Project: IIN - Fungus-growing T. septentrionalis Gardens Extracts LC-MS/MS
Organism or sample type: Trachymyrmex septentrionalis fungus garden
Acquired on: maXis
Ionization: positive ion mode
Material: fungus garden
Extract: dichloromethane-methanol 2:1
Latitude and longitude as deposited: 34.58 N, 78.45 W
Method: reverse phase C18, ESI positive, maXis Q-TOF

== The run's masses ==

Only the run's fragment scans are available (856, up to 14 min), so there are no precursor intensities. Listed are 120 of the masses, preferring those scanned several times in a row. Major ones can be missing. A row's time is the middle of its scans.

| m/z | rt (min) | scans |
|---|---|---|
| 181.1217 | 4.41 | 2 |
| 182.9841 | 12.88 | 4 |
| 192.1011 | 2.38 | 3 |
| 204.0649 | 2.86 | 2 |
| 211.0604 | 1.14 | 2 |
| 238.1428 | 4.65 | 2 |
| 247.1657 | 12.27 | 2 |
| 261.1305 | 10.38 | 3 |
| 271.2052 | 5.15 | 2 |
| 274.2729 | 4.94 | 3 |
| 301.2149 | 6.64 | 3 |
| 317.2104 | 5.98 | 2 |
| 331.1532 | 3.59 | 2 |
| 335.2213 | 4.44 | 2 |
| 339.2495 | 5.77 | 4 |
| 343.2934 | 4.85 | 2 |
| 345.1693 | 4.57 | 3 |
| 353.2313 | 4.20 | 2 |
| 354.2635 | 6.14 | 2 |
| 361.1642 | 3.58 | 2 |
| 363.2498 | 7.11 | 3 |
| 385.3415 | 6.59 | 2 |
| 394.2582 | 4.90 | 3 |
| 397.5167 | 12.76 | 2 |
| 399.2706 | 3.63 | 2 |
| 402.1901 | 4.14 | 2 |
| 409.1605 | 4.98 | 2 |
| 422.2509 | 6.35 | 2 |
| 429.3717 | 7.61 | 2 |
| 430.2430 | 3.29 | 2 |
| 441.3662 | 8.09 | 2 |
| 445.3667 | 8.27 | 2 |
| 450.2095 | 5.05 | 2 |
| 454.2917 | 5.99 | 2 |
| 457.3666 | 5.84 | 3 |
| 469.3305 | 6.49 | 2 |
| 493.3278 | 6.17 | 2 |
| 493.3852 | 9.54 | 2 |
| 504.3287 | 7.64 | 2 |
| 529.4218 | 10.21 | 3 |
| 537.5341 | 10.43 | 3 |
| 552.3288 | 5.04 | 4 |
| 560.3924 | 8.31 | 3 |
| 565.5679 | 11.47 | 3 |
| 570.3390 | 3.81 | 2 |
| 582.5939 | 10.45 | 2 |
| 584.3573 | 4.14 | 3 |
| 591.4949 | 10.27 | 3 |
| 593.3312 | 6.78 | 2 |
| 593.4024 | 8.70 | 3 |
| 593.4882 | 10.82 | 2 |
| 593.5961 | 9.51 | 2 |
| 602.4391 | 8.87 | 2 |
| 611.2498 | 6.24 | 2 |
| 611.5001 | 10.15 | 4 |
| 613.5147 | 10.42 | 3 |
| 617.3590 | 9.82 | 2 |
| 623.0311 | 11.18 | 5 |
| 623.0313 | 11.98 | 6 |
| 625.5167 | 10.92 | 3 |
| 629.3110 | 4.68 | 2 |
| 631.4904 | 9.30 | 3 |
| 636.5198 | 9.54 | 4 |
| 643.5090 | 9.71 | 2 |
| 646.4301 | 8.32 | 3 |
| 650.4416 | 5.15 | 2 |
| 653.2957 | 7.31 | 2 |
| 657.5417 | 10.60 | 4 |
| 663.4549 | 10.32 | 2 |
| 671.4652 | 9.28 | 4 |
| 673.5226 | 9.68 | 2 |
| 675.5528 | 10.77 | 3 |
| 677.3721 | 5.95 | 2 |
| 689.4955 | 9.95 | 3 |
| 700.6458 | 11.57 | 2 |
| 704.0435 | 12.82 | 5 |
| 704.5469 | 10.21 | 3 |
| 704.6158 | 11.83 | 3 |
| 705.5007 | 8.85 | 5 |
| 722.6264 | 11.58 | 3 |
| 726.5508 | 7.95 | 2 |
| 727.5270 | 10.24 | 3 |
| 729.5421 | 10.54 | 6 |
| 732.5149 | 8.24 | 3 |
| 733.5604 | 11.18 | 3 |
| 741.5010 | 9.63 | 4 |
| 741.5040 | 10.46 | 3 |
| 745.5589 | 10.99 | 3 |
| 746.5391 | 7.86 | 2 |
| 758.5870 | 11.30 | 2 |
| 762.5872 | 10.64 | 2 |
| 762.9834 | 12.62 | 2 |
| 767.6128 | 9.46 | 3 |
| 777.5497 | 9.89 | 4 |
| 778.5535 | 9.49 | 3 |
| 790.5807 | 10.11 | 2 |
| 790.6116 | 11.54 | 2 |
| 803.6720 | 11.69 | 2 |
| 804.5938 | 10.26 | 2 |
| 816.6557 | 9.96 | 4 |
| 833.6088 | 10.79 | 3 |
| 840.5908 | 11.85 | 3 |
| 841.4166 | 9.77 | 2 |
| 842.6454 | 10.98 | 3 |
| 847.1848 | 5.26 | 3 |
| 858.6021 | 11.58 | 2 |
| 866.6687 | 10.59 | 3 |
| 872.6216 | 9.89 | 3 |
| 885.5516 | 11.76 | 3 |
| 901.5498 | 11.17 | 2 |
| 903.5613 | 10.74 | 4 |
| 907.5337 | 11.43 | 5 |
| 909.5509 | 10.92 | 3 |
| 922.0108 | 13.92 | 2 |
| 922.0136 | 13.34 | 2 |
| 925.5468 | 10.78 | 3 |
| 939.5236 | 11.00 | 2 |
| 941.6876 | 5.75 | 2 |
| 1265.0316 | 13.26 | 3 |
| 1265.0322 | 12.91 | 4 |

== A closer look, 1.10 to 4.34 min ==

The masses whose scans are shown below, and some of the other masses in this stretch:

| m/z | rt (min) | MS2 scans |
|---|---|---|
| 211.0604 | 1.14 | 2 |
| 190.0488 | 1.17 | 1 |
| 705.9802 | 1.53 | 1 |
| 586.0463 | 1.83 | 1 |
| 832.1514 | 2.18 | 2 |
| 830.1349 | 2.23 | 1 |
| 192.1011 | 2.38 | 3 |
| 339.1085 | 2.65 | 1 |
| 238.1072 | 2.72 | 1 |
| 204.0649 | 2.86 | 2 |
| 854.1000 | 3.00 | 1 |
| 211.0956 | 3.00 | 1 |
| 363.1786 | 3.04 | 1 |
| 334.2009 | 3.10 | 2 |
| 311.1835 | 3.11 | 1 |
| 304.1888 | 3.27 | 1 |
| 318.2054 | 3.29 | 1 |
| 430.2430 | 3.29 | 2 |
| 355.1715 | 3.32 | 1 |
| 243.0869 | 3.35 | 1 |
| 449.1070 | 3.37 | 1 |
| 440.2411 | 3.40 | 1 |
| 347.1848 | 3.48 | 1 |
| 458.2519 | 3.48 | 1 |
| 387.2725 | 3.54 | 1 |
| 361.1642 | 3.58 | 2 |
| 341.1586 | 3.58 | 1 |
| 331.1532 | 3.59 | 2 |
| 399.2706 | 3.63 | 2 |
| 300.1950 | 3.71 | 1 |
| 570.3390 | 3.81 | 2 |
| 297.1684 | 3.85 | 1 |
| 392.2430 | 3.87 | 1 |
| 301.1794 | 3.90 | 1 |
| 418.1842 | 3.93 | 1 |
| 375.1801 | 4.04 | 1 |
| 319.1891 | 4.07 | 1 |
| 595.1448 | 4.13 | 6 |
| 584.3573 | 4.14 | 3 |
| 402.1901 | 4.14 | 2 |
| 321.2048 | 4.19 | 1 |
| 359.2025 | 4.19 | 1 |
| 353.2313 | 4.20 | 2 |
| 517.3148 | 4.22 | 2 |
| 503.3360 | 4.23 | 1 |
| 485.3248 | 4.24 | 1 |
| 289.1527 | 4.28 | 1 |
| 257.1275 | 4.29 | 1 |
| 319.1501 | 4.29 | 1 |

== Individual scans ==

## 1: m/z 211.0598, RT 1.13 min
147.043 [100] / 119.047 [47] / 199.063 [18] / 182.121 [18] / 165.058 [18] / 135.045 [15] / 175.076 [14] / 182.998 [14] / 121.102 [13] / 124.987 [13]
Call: Best ion formula, uncertain: C10H11O5+. This spectrum alone may not be enough to confirm it. Much of the strong signal is not assigned to this ion.

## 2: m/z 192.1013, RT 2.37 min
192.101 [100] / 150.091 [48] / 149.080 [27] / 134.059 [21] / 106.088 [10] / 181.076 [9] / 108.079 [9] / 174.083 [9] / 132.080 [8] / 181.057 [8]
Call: The ion is C11H14NO2+. This scan alone may not settle the call.

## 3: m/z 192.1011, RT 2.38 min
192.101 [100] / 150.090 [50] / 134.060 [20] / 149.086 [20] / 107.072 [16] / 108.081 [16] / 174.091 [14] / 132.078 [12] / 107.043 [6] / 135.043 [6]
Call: The ion is C11H14NO2+. (p = 1.00).
Fragment ions:
108.081 = C7H10N+ loss of C4H4O2
134.060 = C8H8NO+ loss of C3H6O
135.043 = C8H7O2+ loss of C3H7N
150.090 = C9H12NO+ loss of C2H2O
174.091 = C11H12NO+ loss of H2O
192.101 = C11H14NO2+ precursor

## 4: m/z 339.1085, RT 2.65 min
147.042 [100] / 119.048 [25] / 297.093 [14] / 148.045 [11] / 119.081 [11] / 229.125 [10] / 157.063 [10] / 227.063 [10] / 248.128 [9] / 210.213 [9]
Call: Best ion formula, uncertain: C16H19O8+. Much of the strong signal is not assigned to this ion.

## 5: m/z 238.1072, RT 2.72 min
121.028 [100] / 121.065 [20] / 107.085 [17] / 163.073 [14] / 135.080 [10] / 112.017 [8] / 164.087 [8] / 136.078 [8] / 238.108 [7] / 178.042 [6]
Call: The ion is C12H16NO4+. (p = 0.99).
Fragment ions:
107.085 = C8H11+ loss of C4H5NO4
121.028 = C7H5O2+ loss of C5H11NO2
121.065 = C8H9O+ loss of C4H7NO3
135.080 = C9H11O+ loss of C3H5NO3
238.108 = C12H16NO4+ precursor

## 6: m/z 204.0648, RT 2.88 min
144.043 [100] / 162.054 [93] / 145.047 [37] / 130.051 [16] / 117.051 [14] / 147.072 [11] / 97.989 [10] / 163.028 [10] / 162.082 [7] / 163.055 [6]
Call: Best ion formula, uncertain: C11H10NO3+. This scan alone may not settle the call. (p = 0.80).
Fragment ions:
144.043 = C9H6NO+ loss of C2H4O2
162.054 = C9H8NO2+ loss of C2H2O

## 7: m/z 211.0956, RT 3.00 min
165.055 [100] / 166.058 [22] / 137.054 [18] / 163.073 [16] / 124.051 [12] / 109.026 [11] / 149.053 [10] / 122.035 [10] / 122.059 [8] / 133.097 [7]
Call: Likely formula C11H14O4 ([M+H]+, ion C11H15O4+). (p = 0.72).
Structure candidates for C11H14O4 [M+H]+, most likely first:
0.13 Ethyl 2,4-dihydroxy-3,6-dimethylbenzoate, CCOC(=O)c1c(C)cc(O)c(C)c1O
0.87 other
Fragment ions:
165.055 = C9H9O3+ loss of C2H6O

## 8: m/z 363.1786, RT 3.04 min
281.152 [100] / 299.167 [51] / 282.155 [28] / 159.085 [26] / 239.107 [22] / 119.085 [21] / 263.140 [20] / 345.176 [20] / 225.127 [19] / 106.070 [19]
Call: Likely formula C20H26O6 ([M+H]+, ion C20H27O6+). Much of the strong signal is not assigned to this ion.

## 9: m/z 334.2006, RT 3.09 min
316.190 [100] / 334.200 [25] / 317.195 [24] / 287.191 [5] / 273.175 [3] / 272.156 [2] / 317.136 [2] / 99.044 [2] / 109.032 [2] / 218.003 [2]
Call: Likely formula C19H27NO4 ([M+H]+, ion C19H28NO4+). This scan alone may not settle the call. (p = 0.81).
Fragment ions:
316.190 = C19H26NO3+ loss of H2O
334.200 = C19H28NO4+ precursor

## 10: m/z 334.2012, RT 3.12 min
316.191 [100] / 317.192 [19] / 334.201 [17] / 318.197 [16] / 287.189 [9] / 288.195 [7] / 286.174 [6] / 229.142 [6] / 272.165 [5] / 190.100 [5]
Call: Likely formula C19H27NO4 ([M+H]+, ion C19H28NO4+). (p = 0.85).
Structure candidates for C19H27NO4 [M+H]+, most likely first:
0.10 Drotebanol, COc1ccc2c(c1OC)C13CCN(C)C(C2)C1(O)CCC(O)C3
0.03 Methiosetin, CC(O)C1C(=O)C(=C(O)C2C(C)C=CC3CCCCC32)C(=O)N1C
0.87 other
Fragment ions:
229.142 = C12H21O4+ loss of C7H7N
272.165 = C17H22NO2+ loss of C2H6O2
288.195 = C18H26NO2+ loss of CH2O2
316.191 = C19H26NO3+ loss of H2O
334.201 = C19H28NO4+ precursor

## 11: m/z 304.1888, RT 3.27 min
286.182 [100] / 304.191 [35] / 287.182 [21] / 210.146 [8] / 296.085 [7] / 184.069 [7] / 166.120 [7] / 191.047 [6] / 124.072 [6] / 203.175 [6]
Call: The ion is C18H26NO3+. This scan alone may not settle the call. (p = 0.95).
Fragment ions:
286.182 = C18H24NO2+ loss of H2O
304.191 = C18H26NO3+ precursor

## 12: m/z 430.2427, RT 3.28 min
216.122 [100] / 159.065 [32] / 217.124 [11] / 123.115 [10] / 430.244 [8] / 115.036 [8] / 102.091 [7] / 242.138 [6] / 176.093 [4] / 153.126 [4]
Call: [M+H]+ of C21H35NO8, probably COC(=O)CCC(=O)OCCN1C(C)(C)CC(OC(=O)CCC(=O)OC)CC1(C)C. (p = 0.74).
Structure candidates for C21H35NO8 [M+H]+, most likely first:
0.74 COC(=O)CCC(=O)OCCN1C(C)(C)CC(OC(=O)CCC(=O)OC)CC1(C)C
0.26 other
Fragment ions:
102.091 = C5H12NO+
159.065 = C7H11O4+
216.122 = C10H18NO4+
242.138 = C12H20NO4+ loss of C9H16O4
430.244 = C21H36NO8+ precursor

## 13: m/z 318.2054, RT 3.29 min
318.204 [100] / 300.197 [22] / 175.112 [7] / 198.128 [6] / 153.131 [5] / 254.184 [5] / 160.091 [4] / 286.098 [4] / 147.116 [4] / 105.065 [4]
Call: Best ion formula, uncertain: C19H28NO3+.

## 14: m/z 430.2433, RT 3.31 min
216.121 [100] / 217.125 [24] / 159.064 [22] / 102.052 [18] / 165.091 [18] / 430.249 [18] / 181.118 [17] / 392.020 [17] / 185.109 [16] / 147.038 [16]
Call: The ion is C21H36NO8+. This scan alone may not settle the call.

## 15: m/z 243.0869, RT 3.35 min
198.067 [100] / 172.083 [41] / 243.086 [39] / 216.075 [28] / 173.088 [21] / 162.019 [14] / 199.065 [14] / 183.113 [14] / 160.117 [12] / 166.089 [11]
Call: Likely formula C12H10N4O2 ([M+H]+, ion C12H11N4O2+).

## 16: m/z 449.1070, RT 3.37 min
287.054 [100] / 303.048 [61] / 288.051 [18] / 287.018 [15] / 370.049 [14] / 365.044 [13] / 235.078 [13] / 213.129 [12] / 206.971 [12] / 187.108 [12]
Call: Best ion formula, uncertain: C21H21O11+. (p = 0.87). Class: Flavonoids.
Fragment ions:
287.054 = C15H11O6+ loss of C6H10O5
303.048 = C15H11O7+ loss of C6H10O4

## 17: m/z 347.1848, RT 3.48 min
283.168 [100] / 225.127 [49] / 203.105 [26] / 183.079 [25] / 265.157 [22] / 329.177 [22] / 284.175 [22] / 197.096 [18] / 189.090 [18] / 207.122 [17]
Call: Likely formula C20H26O5 ([M+H]+, ion C20H27O5+). (p = 0.72).
Fragment ions:
183.079 = C13H11O+ loss of C7H16O4
189.090 = C12H13O2+ loss of C8H14O3
197.096 = C14H13O+ loss of C6H14O4
203.105 = C13H15O2+ loss of C7H12O3
207.122 = C9H19O5+ loss of C11H8
225.127 = C16H17O+ loss of C4H10O4
265.157 = C19H21O+
283.168 = C19H23O2+ loss of CH2O2 + H2O
329.177 = C20H25O4+ loss of H2O

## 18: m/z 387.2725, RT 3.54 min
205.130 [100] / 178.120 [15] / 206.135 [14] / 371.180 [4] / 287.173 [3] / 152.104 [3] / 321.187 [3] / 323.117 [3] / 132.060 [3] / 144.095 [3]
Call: The ion is C20H36N4NaO2+. (p = 0.98).
Fragment ions:
178.120 = C9H17NNaO+
205.130 = C10H18N2NaO+ loss of C10H18N2O

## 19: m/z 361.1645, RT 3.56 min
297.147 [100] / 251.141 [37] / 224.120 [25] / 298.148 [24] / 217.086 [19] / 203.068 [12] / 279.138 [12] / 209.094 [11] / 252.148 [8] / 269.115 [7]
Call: Likely formula C20H24O6 ([M+H]+, ion C20H25O6+). (p = 0.96).
Fragment ions:
209.094 = C15H13O+ loss of C5H12O5
217.086 = C13H13O3+ loss of C7H12O3
251.141 = C18H19O+ loss of C2H6O5
279.138 = C19H19O2+
297.147 = C19H21O3+ loss of CH2O2 + H2O

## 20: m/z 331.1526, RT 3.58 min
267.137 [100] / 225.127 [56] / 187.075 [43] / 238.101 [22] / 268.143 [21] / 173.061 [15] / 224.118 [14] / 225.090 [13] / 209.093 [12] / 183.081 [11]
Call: Likely formula C19H22O5 ([M+H]+, ion C19H23O5+). (p = 0.96).
Fragment ions:
173.061 = C11H9O2+ loss of C8H14O3
183.081 = C13H11O+ loss of C6H12O4
187.075 = C12H11O2+ loss of C7H12O3
225.090 = C15H13O2+ loss of C4H10O3
225.127 = C16H17O+ loss of C3H6O4
267.137 = C18H19O2+ loss of CH2O2 + H2O

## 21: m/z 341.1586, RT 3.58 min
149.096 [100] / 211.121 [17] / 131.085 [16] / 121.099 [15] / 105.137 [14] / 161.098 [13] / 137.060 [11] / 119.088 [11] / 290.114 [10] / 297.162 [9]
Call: Best ion formula, uncertain: C17H25O7+. (p = 0.60).
Fragment ions:
131.085 = C10H11+
137.060 = C8H9O2+
149.096 = C10H13O+ loss of C7H12O6

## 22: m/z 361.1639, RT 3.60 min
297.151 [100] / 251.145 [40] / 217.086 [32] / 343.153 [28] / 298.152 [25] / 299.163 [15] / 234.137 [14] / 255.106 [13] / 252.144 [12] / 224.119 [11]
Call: Likely formula C20H24O6 ([M+H]+, ion C20H25O6+).

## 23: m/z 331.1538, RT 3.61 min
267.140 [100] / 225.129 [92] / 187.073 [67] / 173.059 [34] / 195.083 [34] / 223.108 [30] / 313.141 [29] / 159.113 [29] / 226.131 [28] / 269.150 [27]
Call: The ion is C19H23O5+. This scan alone may not settle the call. Much of the strong signal is not assigned to this ion.

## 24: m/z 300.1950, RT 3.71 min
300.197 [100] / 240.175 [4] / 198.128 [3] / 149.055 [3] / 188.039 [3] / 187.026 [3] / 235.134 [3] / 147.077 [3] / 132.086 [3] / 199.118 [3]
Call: Best ion formula, uncertain: C19H26NO2+.

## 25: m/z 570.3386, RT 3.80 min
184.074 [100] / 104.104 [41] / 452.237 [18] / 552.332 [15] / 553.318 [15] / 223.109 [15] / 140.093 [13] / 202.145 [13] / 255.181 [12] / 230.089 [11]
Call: Precursor loses H2O to 552.332.

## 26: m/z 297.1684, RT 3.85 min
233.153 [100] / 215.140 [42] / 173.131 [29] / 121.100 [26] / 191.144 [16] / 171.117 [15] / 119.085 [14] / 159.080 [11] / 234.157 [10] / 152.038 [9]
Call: Likely formula C16H24O5 ([M+H]+, ion C16H25O5+). (p = 0.85).
Fragment ions:
119.085 = C9H11+ loss of C7H14O5
121.100 = C9H13+ loss of C7H12O5
159.080 = C11H11O+
171.117 = C13H15+
191.144 = C13H19O+ loss of C3H6O4
233.153 = C15H21O2+ loss of CH2O2 + H2O

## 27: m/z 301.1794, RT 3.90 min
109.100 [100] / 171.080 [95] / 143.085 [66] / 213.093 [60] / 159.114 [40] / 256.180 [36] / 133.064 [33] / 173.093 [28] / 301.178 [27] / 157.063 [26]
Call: The ion is C19H25O3+. Much of the strong signal is not assigned to this ion.

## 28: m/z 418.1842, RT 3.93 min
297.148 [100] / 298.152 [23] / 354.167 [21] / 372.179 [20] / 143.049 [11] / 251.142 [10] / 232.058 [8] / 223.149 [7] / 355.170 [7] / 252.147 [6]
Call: Likely formula C22H27NO7 ([M+H]+, ion C22H28NO7+). (p = 0.90).
Fragment ions:
143.049 = C10H7O+
223.149 = C17H19+ loss of C5H9NO7
251.142 = C18H19O+ loss of C4H9NO6
297.148 = C19H21O3+ loss of C3H7NO4
372.179 = C21H26NO5+ loss of CH2O2

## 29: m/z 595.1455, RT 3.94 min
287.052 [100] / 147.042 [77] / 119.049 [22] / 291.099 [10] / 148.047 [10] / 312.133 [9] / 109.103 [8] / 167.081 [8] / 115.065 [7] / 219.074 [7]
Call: The ion is C30H27O13+. This scan alone may not settle the call.

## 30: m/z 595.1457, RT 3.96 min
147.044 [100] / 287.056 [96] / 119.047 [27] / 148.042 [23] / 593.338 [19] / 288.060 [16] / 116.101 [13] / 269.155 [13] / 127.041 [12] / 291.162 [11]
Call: The ion is C30H27O13+. (p = 0.99).
Fragment ions:
147.044 = C9H7O2+
269.155 = C18H21O2+
287.056 = C15H11O6+

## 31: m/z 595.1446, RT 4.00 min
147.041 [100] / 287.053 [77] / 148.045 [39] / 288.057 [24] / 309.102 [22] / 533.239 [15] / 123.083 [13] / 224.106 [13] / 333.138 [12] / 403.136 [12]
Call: The ion is C30H27O13+. Much of the strong signal is not assigned to this ion.

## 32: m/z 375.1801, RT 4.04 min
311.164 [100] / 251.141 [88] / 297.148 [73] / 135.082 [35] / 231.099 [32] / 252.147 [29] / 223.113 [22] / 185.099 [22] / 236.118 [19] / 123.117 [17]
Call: Likely formula C21H26O6 ([M+H]+, ion C21H27O6+).

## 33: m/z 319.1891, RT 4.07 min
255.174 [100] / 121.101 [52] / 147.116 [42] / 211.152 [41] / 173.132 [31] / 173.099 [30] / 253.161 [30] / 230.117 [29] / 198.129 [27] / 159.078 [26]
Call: Likely formula C19H26O4 ([M+H]+, ion C19H27O4+). Much of the strong signal is not assigned to this ion.

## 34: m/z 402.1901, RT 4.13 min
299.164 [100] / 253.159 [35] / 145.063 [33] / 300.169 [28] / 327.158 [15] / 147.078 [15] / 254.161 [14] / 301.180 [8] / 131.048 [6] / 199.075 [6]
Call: Best ion formula, uncertain: C22H28NO6+. (p = 0.82).
Fragment ions:
199.075 = C13H11O2+
253.159 = C18H21O+ loss of C4H7NO5
299.164 = C19H23O3+ loss of C3H5NO3
301.180 = C19H25O3+ loss of C3H3NO3
327.158 = C20H23O4+ loss of C2H5NO2

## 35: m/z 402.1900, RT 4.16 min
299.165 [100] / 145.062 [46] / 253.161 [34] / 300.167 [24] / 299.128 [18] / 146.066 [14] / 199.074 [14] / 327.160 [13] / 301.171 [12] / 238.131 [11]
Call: Best ion formula, uncertain: C22H28NO6+. (p = 0.60).
Fragment ions:
199.074 = C13H11O2+
299.128 = C18H19O4+ loss of C4H9NO2
299.165 = C19H23O3+ loss of C3H5NO3
327.160 = C20H23O4+ loss of C2H5NO2

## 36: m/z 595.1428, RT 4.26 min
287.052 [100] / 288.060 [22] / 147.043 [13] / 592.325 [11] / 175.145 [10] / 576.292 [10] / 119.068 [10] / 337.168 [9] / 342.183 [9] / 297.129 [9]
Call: The ion is C30H27O13+. (p = 0.97).
Structure candidates, most likely first:
0.14 Cyanidin 3-O-(6-O-p-coumaroyl)glucoside, O=C(C=Cc1ccc(O)cc1)OCC1OC(Oc2cc3c(O)cc(O)cc3[o+]c2-c2ccc(O)c(O)c2)C(O)C(O)C1O as [M]+
0.05 O=C(C=Cc1ccc(O)cc1)OCC1OC(Oc2cc3c(O)cc(=O)cc-3oc2-c2ccc(O)c(O)c2)C(O)C(O)C1O as [M+H]+
0.04 buddlenoid A, O=C(C=Cc1ccc(O)cc1)OCC1OC(Oc2cc(O)c3c(=O)c(O)c(-c4ccc(O)cc4)oc3c2)C(O)C(O)C1O as [M+H]+
0.77 other
Fragment ions:
147.043 = C9H7O2+
287.052 = C15H11O6+
297.129 = C22H17O+

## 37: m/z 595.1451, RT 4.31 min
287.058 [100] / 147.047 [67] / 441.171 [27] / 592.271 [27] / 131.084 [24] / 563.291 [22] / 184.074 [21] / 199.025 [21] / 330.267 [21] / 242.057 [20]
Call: Best ion formula, uncertain: C30H27O13+.

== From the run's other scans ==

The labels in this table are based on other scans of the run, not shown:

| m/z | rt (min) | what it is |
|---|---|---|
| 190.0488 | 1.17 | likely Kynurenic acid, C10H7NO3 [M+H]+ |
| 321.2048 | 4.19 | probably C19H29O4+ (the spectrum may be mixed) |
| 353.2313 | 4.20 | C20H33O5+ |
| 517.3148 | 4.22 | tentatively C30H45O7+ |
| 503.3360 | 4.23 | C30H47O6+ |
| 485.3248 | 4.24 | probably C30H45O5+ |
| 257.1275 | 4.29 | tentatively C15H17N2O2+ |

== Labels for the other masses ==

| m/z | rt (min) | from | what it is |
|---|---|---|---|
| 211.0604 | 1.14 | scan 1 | tentatively C10H11O5+ (the spectrum may be mixed) |
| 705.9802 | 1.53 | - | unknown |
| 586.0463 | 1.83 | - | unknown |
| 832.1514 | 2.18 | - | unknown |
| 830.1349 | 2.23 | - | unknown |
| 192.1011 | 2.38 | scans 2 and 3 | probably C11H14NO2+ |
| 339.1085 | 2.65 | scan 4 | tentatively C16H19O8+ (the spectrum may be mixed) |
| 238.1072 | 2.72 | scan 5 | C12H16NO4+ |
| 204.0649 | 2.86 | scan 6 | tentatively C11H10NO3+ |
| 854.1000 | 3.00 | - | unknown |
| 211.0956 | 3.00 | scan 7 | probably C11H14O4 [M+H]+ |
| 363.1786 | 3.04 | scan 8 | probably C20H26O6 [M+H]+ (the spectrum may be mixed) |
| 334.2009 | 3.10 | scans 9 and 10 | probably C19H27NO4 [M+H]+ |
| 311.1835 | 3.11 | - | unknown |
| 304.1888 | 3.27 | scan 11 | probably C18H26NO3+ |
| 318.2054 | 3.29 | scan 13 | tentatively C19H28NO3+ |
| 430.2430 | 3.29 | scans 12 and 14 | likely COC(=O)CCC(=O)OCCN1C(C)(C)CC(OC(=O)CCC(=O)OC)CC1(C)C, C21H35NO8 [M+H]+, usually a lab contaminant |
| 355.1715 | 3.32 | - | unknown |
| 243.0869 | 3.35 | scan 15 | probably C12H10N4O2 [M+H]+ |
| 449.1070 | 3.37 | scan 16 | tentatively C21H21O11+ |
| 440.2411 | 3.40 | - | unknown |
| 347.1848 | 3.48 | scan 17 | probably C20H26O5 [M+H]+ |
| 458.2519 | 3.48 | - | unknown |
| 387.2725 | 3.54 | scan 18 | C20H36N4NaO2+ |
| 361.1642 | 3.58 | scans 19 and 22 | probably C20H24O6 [M+H]+ |
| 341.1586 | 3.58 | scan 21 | tentatively C17H25O7+ |
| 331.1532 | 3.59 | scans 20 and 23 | probably C19H22O5 [M+H]+ |
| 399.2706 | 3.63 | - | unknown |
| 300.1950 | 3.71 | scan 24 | tentatively C19H26NO2+ |
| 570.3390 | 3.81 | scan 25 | unknown |
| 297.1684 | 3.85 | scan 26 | probably C16H24O5 [M+H]+ |
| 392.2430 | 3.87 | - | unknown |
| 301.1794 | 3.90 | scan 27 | probably C19H25O3+ (the spectrum may be mixed) |
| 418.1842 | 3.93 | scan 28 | probably C22H27NO7 [M+H]+ |
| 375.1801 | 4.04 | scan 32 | probably C21H26O6 [M+H]+ |
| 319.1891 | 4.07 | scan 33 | probably C19H26O4 [M+H]+ (the spectrum may be mixed) |
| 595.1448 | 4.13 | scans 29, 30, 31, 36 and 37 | probably C30H27O13+ |
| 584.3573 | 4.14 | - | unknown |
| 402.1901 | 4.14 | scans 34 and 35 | tentatively C22H28NO6+ |
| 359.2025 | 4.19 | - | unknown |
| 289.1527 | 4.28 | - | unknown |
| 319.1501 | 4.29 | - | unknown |